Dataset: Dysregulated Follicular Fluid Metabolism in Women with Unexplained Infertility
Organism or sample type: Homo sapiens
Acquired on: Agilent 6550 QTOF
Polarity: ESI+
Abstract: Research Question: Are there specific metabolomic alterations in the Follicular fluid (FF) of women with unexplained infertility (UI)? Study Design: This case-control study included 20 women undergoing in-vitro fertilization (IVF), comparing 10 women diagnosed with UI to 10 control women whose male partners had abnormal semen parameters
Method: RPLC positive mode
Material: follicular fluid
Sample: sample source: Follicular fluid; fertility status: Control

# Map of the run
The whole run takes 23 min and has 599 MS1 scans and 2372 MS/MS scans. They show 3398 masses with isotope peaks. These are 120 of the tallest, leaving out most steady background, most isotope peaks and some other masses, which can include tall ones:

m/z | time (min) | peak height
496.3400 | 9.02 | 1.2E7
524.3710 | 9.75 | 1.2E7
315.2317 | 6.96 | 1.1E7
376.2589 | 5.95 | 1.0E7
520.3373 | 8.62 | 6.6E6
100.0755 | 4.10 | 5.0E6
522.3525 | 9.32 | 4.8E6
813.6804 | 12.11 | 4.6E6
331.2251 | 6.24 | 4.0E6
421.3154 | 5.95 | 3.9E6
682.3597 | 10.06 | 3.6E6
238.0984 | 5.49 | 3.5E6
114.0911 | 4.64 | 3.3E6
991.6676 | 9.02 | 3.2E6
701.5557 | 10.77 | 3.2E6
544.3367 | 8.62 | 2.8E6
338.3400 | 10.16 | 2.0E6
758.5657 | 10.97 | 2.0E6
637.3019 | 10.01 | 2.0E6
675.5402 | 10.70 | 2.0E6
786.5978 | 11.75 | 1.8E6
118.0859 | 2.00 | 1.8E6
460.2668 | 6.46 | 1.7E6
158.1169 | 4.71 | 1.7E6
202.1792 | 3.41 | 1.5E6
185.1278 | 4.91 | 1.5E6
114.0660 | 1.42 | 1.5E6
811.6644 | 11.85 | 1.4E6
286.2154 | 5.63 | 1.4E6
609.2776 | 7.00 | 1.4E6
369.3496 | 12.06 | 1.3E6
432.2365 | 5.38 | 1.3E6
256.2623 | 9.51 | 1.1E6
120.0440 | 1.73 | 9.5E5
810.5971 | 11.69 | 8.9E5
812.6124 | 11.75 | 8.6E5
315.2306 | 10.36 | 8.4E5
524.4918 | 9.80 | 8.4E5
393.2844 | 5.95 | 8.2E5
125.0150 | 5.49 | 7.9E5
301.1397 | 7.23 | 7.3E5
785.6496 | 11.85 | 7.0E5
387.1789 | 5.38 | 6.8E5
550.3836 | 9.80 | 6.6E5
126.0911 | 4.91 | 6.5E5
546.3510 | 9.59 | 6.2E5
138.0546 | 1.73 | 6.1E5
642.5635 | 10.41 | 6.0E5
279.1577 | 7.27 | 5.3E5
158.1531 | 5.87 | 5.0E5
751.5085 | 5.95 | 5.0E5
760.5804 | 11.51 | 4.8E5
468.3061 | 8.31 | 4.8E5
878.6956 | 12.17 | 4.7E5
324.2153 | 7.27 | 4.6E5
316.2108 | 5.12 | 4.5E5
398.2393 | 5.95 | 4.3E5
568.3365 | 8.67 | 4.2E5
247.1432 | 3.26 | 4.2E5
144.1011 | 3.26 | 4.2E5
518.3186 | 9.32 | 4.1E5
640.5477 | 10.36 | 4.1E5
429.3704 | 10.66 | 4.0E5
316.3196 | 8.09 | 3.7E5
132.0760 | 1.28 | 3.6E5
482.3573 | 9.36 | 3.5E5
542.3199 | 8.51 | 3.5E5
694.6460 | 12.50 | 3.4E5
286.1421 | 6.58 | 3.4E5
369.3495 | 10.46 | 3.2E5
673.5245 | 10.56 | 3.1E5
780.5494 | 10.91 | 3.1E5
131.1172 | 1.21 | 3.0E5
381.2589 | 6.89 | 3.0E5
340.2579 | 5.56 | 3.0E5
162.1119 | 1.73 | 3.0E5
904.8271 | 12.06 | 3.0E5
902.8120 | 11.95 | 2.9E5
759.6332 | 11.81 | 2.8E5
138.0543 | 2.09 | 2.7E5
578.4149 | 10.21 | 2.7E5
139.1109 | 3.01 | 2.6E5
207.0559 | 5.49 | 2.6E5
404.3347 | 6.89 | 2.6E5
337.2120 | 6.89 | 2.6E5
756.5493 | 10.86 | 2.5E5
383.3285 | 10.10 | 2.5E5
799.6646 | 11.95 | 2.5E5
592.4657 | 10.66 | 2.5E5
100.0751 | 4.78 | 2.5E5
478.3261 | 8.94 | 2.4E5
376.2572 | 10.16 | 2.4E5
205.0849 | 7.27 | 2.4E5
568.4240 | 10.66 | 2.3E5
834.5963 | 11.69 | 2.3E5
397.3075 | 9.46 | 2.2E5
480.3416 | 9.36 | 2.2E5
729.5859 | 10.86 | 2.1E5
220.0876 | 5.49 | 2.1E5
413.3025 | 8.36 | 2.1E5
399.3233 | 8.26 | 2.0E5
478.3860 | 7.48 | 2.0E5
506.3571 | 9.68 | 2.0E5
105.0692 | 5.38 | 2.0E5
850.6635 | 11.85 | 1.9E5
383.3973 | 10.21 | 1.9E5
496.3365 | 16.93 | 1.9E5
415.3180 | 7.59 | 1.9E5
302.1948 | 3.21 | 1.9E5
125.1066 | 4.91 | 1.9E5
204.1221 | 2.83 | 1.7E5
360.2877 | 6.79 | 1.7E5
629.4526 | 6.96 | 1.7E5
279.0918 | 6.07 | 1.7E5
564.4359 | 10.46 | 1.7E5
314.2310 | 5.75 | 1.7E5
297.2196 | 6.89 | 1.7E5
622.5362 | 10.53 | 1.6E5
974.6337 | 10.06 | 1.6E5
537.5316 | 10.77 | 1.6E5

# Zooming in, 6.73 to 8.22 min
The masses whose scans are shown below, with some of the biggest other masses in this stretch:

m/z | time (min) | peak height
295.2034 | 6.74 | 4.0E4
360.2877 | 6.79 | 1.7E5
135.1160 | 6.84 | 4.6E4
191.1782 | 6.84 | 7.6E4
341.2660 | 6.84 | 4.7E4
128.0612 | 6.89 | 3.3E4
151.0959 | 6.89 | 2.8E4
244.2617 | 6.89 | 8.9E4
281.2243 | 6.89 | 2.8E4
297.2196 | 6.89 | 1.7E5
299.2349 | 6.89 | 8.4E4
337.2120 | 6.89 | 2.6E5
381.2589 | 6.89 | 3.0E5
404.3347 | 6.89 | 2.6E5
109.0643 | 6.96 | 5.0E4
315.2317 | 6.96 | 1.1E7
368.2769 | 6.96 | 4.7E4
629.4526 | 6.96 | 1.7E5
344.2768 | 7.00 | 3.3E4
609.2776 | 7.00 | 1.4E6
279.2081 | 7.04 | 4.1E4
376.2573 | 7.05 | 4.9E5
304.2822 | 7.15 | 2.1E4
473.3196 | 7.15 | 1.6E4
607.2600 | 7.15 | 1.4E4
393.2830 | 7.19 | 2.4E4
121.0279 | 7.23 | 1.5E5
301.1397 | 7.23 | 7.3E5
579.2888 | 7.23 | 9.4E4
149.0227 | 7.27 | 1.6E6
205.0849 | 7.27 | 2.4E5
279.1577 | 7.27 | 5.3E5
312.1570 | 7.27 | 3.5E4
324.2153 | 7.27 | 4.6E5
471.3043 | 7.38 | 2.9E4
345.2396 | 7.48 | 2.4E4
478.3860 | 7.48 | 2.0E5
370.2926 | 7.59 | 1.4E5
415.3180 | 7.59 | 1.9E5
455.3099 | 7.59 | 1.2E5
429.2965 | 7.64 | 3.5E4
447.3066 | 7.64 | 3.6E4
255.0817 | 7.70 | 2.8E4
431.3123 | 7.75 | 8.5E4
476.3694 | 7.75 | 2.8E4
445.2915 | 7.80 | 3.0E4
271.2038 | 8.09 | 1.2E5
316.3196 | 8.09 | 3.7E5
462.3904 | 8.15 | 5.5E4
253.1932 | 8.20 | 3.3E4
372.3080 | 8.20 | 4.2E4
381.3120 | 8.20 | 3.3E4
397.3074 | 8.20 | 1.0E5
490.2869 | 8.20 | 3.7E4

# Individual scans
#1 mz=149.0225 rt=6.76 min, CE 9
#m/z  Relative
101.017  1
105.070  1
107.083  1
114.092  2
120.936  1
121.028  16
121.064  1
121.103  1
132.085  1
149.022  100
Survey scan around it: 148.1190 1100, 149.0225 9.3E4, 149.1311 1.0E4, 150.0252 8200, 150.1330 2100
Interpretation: Composition C8H5O3+; not identified further. A better scan would help confirm this.
Assigned peaks: 121.028 C7H5O2+ loss of CO | 149.022 C8H5O3+ precursor

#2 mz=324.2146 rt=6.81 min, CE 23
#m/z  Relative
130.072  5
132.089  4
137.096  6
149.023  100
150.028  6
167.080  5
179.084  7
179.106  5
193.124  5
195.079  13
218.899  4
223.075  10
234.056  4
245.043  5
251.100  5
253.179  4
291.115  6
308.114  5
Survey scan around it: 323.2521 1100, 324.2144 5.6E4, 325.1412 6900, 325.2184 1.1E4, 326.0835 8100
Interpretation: Best ion formula, uncertain: C18H30NO4+. Class: Benzene and substituted derivatives.
Assigned peaks: 137.096 C9H13O+ loss of C9H17NO3 | 149.023 C8H5O3+ | 179.106 C11H15O2+ loss of C7H15NO2 | 253.179 C15H25O3+ loss of C3H5NO

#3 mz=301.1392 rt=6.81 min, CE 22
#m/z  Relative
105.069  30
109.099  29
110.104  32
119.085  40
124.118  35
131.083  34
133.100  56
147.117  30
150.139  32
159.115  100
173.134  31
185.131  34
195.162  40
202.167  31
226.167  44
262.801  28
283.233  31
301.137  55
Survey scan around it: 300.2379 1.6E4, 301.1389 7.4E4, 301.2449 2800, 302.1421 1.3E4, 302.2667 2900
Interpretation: Composition C16H22NaO4+; not identified further.

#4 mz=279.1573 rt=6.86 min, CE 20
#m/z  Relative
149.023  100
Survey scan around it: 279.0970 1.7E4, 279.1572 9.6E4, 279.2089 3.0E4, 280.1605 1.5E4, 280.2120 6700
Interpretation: Appears at about the same time as scan 3, and the two masses fit one molecule, C16H22O4, as [M+Na]+ there and [M+H]+ here. Tentatively Dibutyl phthalate, CCCCOC(=O)c1ccccc1C(=O)OCCCC or a related isomer (C16H22O4, [M+H]+). Class: Benzene and substituted derivatives.
Assigned peaks: 149.023 C8H5O3+ loss of C8H18O

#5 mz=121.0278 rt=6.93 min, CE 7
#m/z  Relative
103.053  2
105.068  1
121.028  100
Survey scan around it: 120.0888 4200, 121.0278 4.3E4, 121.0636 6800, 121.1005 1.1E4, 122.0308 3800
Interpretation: Comes out with scan 1, which has this ion among its fragments, so it may be a piece broken off in the ion source. Without that clue: Composition C7H5O2+; not identified further. May be an in-source fragment.

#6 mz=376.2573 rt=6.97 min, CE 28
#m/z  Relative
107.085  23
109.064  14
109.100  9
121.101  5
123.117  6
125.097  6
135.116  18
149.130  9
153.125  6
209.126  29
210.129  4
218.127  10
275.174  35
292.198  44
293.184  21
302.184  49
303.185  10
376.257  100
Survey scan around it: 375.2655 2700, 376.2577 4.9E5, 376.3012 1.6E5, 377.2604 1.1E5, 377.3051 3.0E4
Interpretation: C21H34N3O3+; most likely C21H33N3O3 as [M+H]+. No structure assigned. Class: Benzene and substituted derivatives.
Assigned peaks: 107.085 C8H11+ | 109.064 C7H9O+ | 109.100 C8H13+ | 121.101 C9H13+ | 135.116 C10H15+ | 209.126 C11H17N2O2+ loss of C10H17NO | 218.127 C12H16N3O+ loss of C9H18O2 | 275.174 C16H23N2O2+ loss of C5H11NO | 293.184 C16H25N2O3+ loss of C5H9N | 302.184 C17H24N3O2+ loss of C4H10O | 376.257 C21H34N3O3+ precursor
Chance of each structure for C21H33N3O3 [M+H]+: CC(C)(C)C(=O)Nc1cc(NC(=O)C(C)(C)C)cc(NC(=O)C(C)(C)C)c1, p=61% | not listed, p=39%

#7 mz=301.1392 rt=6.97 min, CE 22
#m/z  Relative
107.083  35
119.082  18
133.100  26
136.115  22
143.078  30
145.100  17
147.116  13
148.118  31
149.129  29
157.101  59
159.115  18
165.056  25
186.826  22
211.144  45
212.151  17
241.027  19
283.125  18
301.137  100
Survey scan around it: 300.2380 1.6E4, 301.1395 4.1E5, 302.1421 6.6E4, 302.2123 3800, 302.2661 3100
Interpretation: Elutes with scan 4, and the two masses fit one molecule, C16H22O4, as [M+H]+ there and [M+Na]+ here. So this ion is probably C16H22NaO4+.

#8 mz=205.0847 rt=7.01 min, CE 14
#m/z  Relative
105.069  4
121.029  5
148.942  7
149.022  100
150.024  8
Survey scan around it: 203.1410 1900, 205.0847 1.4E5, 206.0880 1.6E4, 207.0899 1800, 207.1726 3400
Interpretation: Composition C12H13O3+; not identified further. A better scan would help confirm this.
Assigned peaks: 121.029 C7H5O2+ loss of C5H8O | 149.022 C8H5O3+ loss of C4H8

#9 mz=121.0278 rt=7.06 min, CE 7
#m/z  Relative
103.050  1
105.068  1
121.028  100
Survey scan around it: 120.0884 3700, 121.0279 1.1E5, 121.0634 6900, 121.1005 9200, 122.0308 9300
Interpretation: This mass peaks at the same time as that of scan 1, whose fragments include this mass, so it may be a piece formed before the scan. Going by this scan only: Composition C7H5O2+; not identified further. May be an in-source fragment.

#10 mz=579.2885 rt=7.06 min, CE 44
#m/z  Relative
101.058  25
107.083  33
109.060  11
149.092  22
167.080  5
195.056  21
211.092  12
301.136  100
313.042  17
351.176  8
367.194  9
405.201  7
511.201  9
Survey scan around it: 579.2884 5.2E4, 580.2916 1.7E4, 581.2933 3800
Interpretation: This mass peaks at the same time as that of scan 4, and the two masses fit one molecule, C16H22O4, as [M+H]+ there and [2M+Na]+ here. The ion is then C32H44NaO8+.

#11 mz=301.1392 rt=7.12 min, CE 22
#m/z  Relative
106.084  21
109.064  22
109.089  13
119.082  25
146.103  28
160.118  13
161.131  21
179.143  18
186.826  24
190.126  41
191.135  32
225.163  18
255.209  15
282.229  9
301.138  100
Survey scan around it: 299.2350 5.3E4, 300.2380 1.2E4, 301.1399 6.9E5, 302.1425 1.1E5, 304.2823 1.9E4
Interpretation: This mass peaks at the same time as that of scan 4, and the two masses fit one molecule, C16H22O4, as [M+H]+ there and [M+Na]+ here. The ion is then C16H22NaO4+.

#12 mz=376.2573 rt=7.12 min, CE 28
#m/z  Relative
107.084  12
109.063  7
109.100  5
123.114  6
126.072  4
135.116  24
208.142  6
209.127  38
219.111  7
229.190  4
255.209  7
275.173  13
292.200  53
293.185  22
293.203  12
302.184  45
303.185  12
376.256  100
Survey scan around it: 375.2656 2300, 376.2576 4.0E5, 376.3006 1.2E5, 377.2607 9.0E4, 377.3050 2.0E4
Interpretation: C21H34N3O3+; most likely C21H33N3O3 as [M+H]+. No structure assigned.
Assigned peaks: 109.063 C7H9O+ | 109.100 C8H13+ | 135.116 C10H15+ | 208.142 C11H18N3O+ loss of C10H16O2 | 209.127 C11H17N2O2+ loss of C10H17NO | 219.111 C12H15N2O2+ loss of C9H19NO | 229.190 C12H25N2O2+ loss of C9H9NO | 255.209 C19H27+ loss of C2H7N3O3 | 275.173 C16H23N2O2+ loss of C5H11NO | 292.200 C16H26N3O2+ loss of C5H8O | 293.185 C16H25N2O3+ loss of C5H9N | 302.184 C17H24N3O2+ loss of C4H10O | 376.256 C21H34N3O3+ precursor
Chance of each structure for C21H33N3O3 [M+H]+: CC(C)(C)C(=O)Nc1cc(NC(=O)C(C)(C)C)cc(NC(=O)C(C)(C)C)c1, p=44% | 16-[(aminocarbonyl)hydrazono]stachan-18-oic acid, CC12CCC3C(CCC4C(C)(C(=O)O)CCCC34C)(CC1=NNC(N)=O)C2, p=3% | not listed, p=53%

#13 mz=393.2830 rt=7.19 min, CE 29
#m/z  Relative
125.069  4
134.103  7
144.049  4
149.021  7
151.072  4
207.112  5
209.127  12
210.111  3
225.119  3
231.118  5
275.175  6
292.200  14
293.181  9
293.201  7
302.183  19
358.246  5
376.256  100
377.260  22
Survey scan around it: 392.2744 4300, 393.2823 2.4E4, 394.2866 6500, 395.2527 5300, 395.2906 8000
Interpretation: C21H37N4O3+; most likely C21H33N3O3 as [M+NH4]+. No structure assigned. Class: Benzene and substituted derivatives.
Assigned peaks: 207.112 C11H15N2O2+ loss of C10H22N2O | 209.127 C11H17N2O2+ loss of C10H20N2O | 275.175 C16H23N2O2+ loss of C5H14N2O | 292.200 C16H26N3O2+ loss of C5H11NO | 358.246 C21H32N3O2+ loss of H2O + NH3 | 376.256 C21H34N3O3+ loss of NH3
Chance of each structure for C21H33N3O3 [M+NH4]+: CC(C)(C)C(=O)Nc1cc(NC(=O)C(C)(C)C)cc(NC(=O)C(C)(C)C)c1, p=52% | N-[3,5-bis(2-methylbutanoylamino)phenyl]-2-methylbutanamide, CCC(C)C(=O)Nc1cc(NC(=O)C(C)CC)cc(NC(=O)C(C)CC)c1, p=5% | not listed, p=43%

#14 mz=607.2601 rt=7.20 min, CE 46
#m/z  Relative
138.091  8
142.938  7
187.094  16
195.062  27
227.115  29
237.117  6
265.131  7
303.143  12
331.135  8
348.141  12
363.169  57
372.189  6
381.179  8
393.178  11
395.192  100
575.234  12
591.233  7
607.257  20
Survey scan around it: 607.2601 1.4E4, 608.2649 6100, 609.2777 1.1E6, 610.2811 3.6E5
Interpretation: C33H39N2O9+; most likely C33H38N2O9 as [M+H]+. No structure assigned.
Assigned peaks: 138.091 C8H12NO+ | 187.094 C9H15O4+ | 227.115 C14H15N2O+ | 265.131 C17H17N2O+ | 303.143 C14H23O7+ | 331.135 C15H23O8+ | 348.141 C18H22NO6+ | 363.169 C22H23N2O3+ | 381.179 C22H25N2O4+ | 393.178 C23H25N2O4+ | 395.192 C23H27N2O4+ | 575.234 C32H35N2O8+ loss of CH4O | 591.233 C32H35N2O9+ loss of CH4 | 607.257 C33H39N2O9+ precursor

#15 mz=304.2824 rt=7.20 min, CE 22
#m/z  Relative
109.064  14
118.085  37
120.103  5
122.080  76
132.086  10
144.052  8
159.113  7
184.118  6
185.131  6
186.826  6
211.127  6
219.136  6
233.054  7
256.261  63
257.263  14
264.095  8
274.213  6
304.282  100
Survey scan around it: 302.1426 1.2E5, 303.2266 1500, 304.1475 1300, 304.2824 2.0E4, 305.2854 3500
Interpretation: Best ion formula, uncertain: C17H38NO3+.
Assigned peaks: 109.064 C7H9O+ | 118.085 C5H12NO2+ loss of C12H26O | 122.080 C4H12NO3+ loss of C13H26 | 256.261 C16H34NO+ loss of CH4O2 | 304.282 C17H38NO3+ precursor

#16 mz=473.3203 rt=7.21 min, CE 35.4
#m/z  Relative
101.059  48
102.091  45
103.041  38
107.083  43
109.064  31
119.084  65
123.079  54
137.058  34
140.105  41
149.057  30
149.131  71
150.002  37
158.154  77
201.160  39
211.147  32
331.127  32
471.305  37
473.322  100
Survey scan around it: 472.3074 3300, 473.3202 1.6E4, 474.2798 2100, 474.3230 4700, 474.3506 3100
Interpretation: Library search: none. Formula: undetermined. Fragments with one fitting formula: 149.131 C11H17+, 102.091 C5H12NO+.

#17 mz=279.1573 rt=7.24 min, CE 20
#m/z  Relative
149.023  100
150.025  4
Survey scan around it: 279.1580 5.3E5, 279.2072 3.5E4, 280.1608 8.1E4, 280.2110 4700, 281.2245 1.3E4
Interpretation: This mass peaks at the same time as that of scan 3, and together they fit one molecule, C16H22O4, as [M+Na]+ there and [M+H]+ here. Tentatively Dibutyl phthalate, CCCCOC(=O)c1ccccc1C(=O)OCCCC or a related isomer (C16H22O4, [M+H]+). Class: Benzene and substituted derivatives.
Assigned peaks: 149.023 C8H5O3+ loss of C8H18O

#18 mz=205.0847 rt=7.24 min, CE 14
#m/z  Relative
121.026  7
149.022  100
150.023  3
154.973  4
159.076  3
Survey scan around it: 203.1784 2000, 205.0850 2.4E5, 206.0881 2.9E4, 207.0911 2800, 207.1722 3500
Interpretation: [M+H-H2O]+ of C12H14O4, probably Monobutyl phthalate, CCCCOC(=O)c1ccccc1C(=O)O. Class: Benzene and substituted derivatives. A better scan would help confirm this.
Assigned peaks: 149.022 C8H5O3+ (*C(=O)c1ccccc1C(=O)O)
Chance of each structure for C12H14O4 [M+H-H2O]+: Monobutyl phthalate, CCCCOC(=O)c1ccccc1C(=O)O, p=76% | not listed, p=24%

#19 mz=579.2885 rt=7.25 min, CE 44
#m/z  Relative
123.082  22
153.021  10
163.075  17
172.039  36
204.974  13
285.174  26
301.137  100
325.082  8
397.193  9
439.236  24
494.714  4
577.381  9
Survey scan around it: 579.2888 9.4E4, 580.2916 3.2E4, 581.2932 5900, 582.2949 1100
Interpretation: This mass peaks at the same time as that of scan 4, and the two masses fit one molecule, C16H22O4, as [M+H]+ there and [2M+Na]+ here. The ion is then C32H44NaO8+.
Assigned peaks: 163.075 C10H11O2+ | 301.137 C16H22NaO4+

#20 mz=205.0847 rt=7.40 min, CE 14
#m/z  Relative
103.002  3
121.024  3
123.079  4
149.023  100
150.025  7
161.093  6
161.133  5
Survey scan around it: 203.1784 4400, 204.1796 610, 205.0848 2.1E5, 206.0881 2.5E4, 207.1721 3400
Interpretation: Composition C12H13O3+; not identified further. May be an in-source fragment.
Assigned peaks: 149.023 C8H5O3+ loss of C4H8

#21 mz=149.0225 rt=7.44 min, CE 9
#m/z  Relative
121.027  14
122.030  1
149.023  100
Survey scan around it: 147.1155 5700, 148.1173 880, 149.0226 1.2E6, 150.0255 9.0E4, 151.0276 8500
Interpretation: Composition C8H5O3+; not identified further. May be an in-source fragment.
Assigned peaks: 121.027 C7H5O2+ loss of CO | 149.023 C8H5O3+ precursor

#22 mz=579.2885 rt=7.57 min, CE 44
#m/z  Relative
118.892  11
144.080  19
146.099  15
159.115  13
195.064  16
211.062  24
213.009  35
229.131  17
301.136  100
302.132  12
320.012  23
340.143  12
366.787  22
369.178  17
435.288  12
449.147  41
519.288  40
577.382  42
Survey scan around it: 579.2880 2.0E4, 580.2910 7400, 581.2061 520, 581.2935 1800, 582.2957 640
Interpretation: This mass peaks at the same time as that of scan 4, and the two masses fit one molecule, C16H22O4, as [M+H]+ there and [2M+Na]+ here. So this ion is probably C32H44NaO8+.

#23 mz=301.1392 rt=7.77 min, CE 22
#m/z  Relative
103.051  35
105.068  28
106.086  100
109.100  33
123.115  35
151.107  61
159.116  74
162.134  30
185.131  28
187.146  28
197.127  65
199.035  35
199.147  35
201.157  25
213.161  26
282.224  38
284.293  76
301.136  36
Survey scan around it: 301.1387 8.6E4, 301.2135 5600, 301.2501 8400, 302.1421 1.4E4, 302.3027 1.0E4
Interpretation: This mass peaks at the same time as that of scan 4, and the two masses fit one molecule, C16H22O4, as [M+H]+ there and [M+Na]+ here. The ion is then C16H22NaO4+.

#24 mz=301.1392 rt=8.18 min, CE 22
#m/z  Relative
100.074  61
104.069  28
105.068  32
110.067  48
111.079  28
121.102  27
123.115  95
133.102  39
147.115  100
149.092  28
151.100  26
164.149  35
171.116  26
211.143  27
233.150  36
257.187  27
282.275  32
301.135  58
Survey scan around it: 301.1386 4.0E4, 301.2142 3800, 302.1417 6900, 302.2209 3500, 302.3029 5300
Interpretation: This mass peaks at the same time as that of scan 4, and together they fit one molecule, C16H22O4, as [M+H]+ there and [M+Na]+ here. Without that clue: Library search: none. Formula: undetermined. Fragments with one fitting formula: 171.116 C13H15+, 147.115 C11H15+, 104.069 C4H10NO2+.

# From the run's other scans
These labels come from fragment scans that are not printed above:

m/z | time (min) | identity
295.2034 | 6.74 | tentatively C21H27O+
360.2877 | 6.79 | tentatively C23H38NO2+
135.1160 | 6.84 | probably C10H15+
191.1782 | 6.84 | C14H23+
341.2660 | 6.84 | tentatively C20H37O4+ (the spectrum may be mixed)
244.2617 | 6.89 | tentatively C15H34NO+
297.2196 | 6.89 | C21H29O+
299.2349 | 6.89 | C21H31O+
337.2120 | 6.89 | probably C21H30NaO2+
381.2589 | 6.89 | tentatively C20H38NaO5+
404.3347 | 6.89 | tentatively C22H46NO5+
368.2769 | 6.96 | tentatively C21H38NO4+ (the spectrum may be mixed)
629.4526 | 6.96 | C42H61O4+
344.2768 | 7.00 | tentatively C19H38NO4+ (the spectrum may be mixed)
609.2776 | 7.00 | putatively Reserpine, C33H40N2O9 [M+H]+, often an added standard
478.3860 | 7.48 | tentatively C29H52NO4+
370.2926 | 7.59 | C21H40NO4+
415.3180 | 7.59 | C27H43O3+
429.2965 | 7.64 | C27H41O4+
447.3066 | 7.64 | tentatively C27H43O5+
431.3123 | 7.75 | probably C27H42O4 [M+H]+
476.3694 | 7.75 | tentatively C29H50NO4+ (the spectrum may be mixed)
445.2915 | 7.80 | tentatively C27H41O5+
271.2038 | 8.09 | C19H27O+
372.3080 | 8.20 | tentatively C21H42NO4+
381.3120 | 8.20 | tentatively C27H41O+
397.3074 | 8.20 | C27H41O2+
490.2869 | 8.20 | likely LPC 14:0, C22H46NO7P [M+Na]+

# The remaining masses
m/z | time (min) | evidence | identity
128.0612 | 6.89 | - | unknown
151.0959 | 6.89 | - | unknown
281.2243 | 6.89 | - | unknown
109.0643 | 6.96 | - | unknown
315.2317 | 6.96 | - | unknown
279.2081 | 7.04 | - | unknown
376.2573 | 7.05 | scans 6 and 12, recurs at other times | probably C21H33N3O3 [M+H]+ (perhaps background, or a peak's tail)
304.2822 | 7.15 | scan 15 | tentatively C17H38NO3+
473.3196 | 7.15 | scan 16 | unknown
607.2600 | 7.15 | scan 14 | probably C33H38N2O9 [M+H]+
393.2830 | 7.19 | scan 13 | probably C21H33N3O3 [M+NH4]+
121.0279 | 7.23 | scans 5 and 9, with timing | C7H5O2+, probably an in-source fragment of the molecule that gives 149.0227 (C8H5O3+)
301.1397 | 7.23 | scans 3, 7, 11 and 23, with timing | probably [M+Na]+ of the molecule that gives 279.1577 (tentatively Dibutyl phthalate or an isomer), usually a lab contaminant
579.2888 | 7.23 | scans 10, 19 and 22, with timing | probably [2M+Na]+ of the molecule that gives 279.1577 (tentatively Dibutyl phthalate or an isomer), usually a lab contaminant
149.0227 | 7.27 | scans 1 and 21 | probably C8H5O3+
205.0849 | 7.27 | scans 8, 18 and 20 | likely Monobutyl phthalate, C12H14O4 [M+H-H2O]+, usually a lab contaminant
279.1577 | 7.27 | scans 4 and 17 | tentatively Dibutyl phthalate or an isomer, C16H22O4 [M+H]+, usually a lab contaminant
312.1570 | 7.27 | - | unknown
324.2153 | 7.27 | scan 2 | tentatively C18H30NO4+
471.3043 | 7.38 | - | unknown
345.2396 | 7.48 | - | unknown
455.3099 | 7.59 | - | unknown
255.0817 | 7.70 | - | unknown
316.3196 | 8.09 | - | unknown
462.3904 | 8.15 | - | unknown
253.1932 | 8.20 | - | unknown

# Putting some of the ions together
- At 7.27 min, 3 masses probably come from one molecule, tentatively Dibutyl phthalate or an isomer (C16H22O4), usually a lab contaminant: 279.1577 [M+H]+, 301.1397 [M+Na]+ and 579.2888 [2M+Na]+.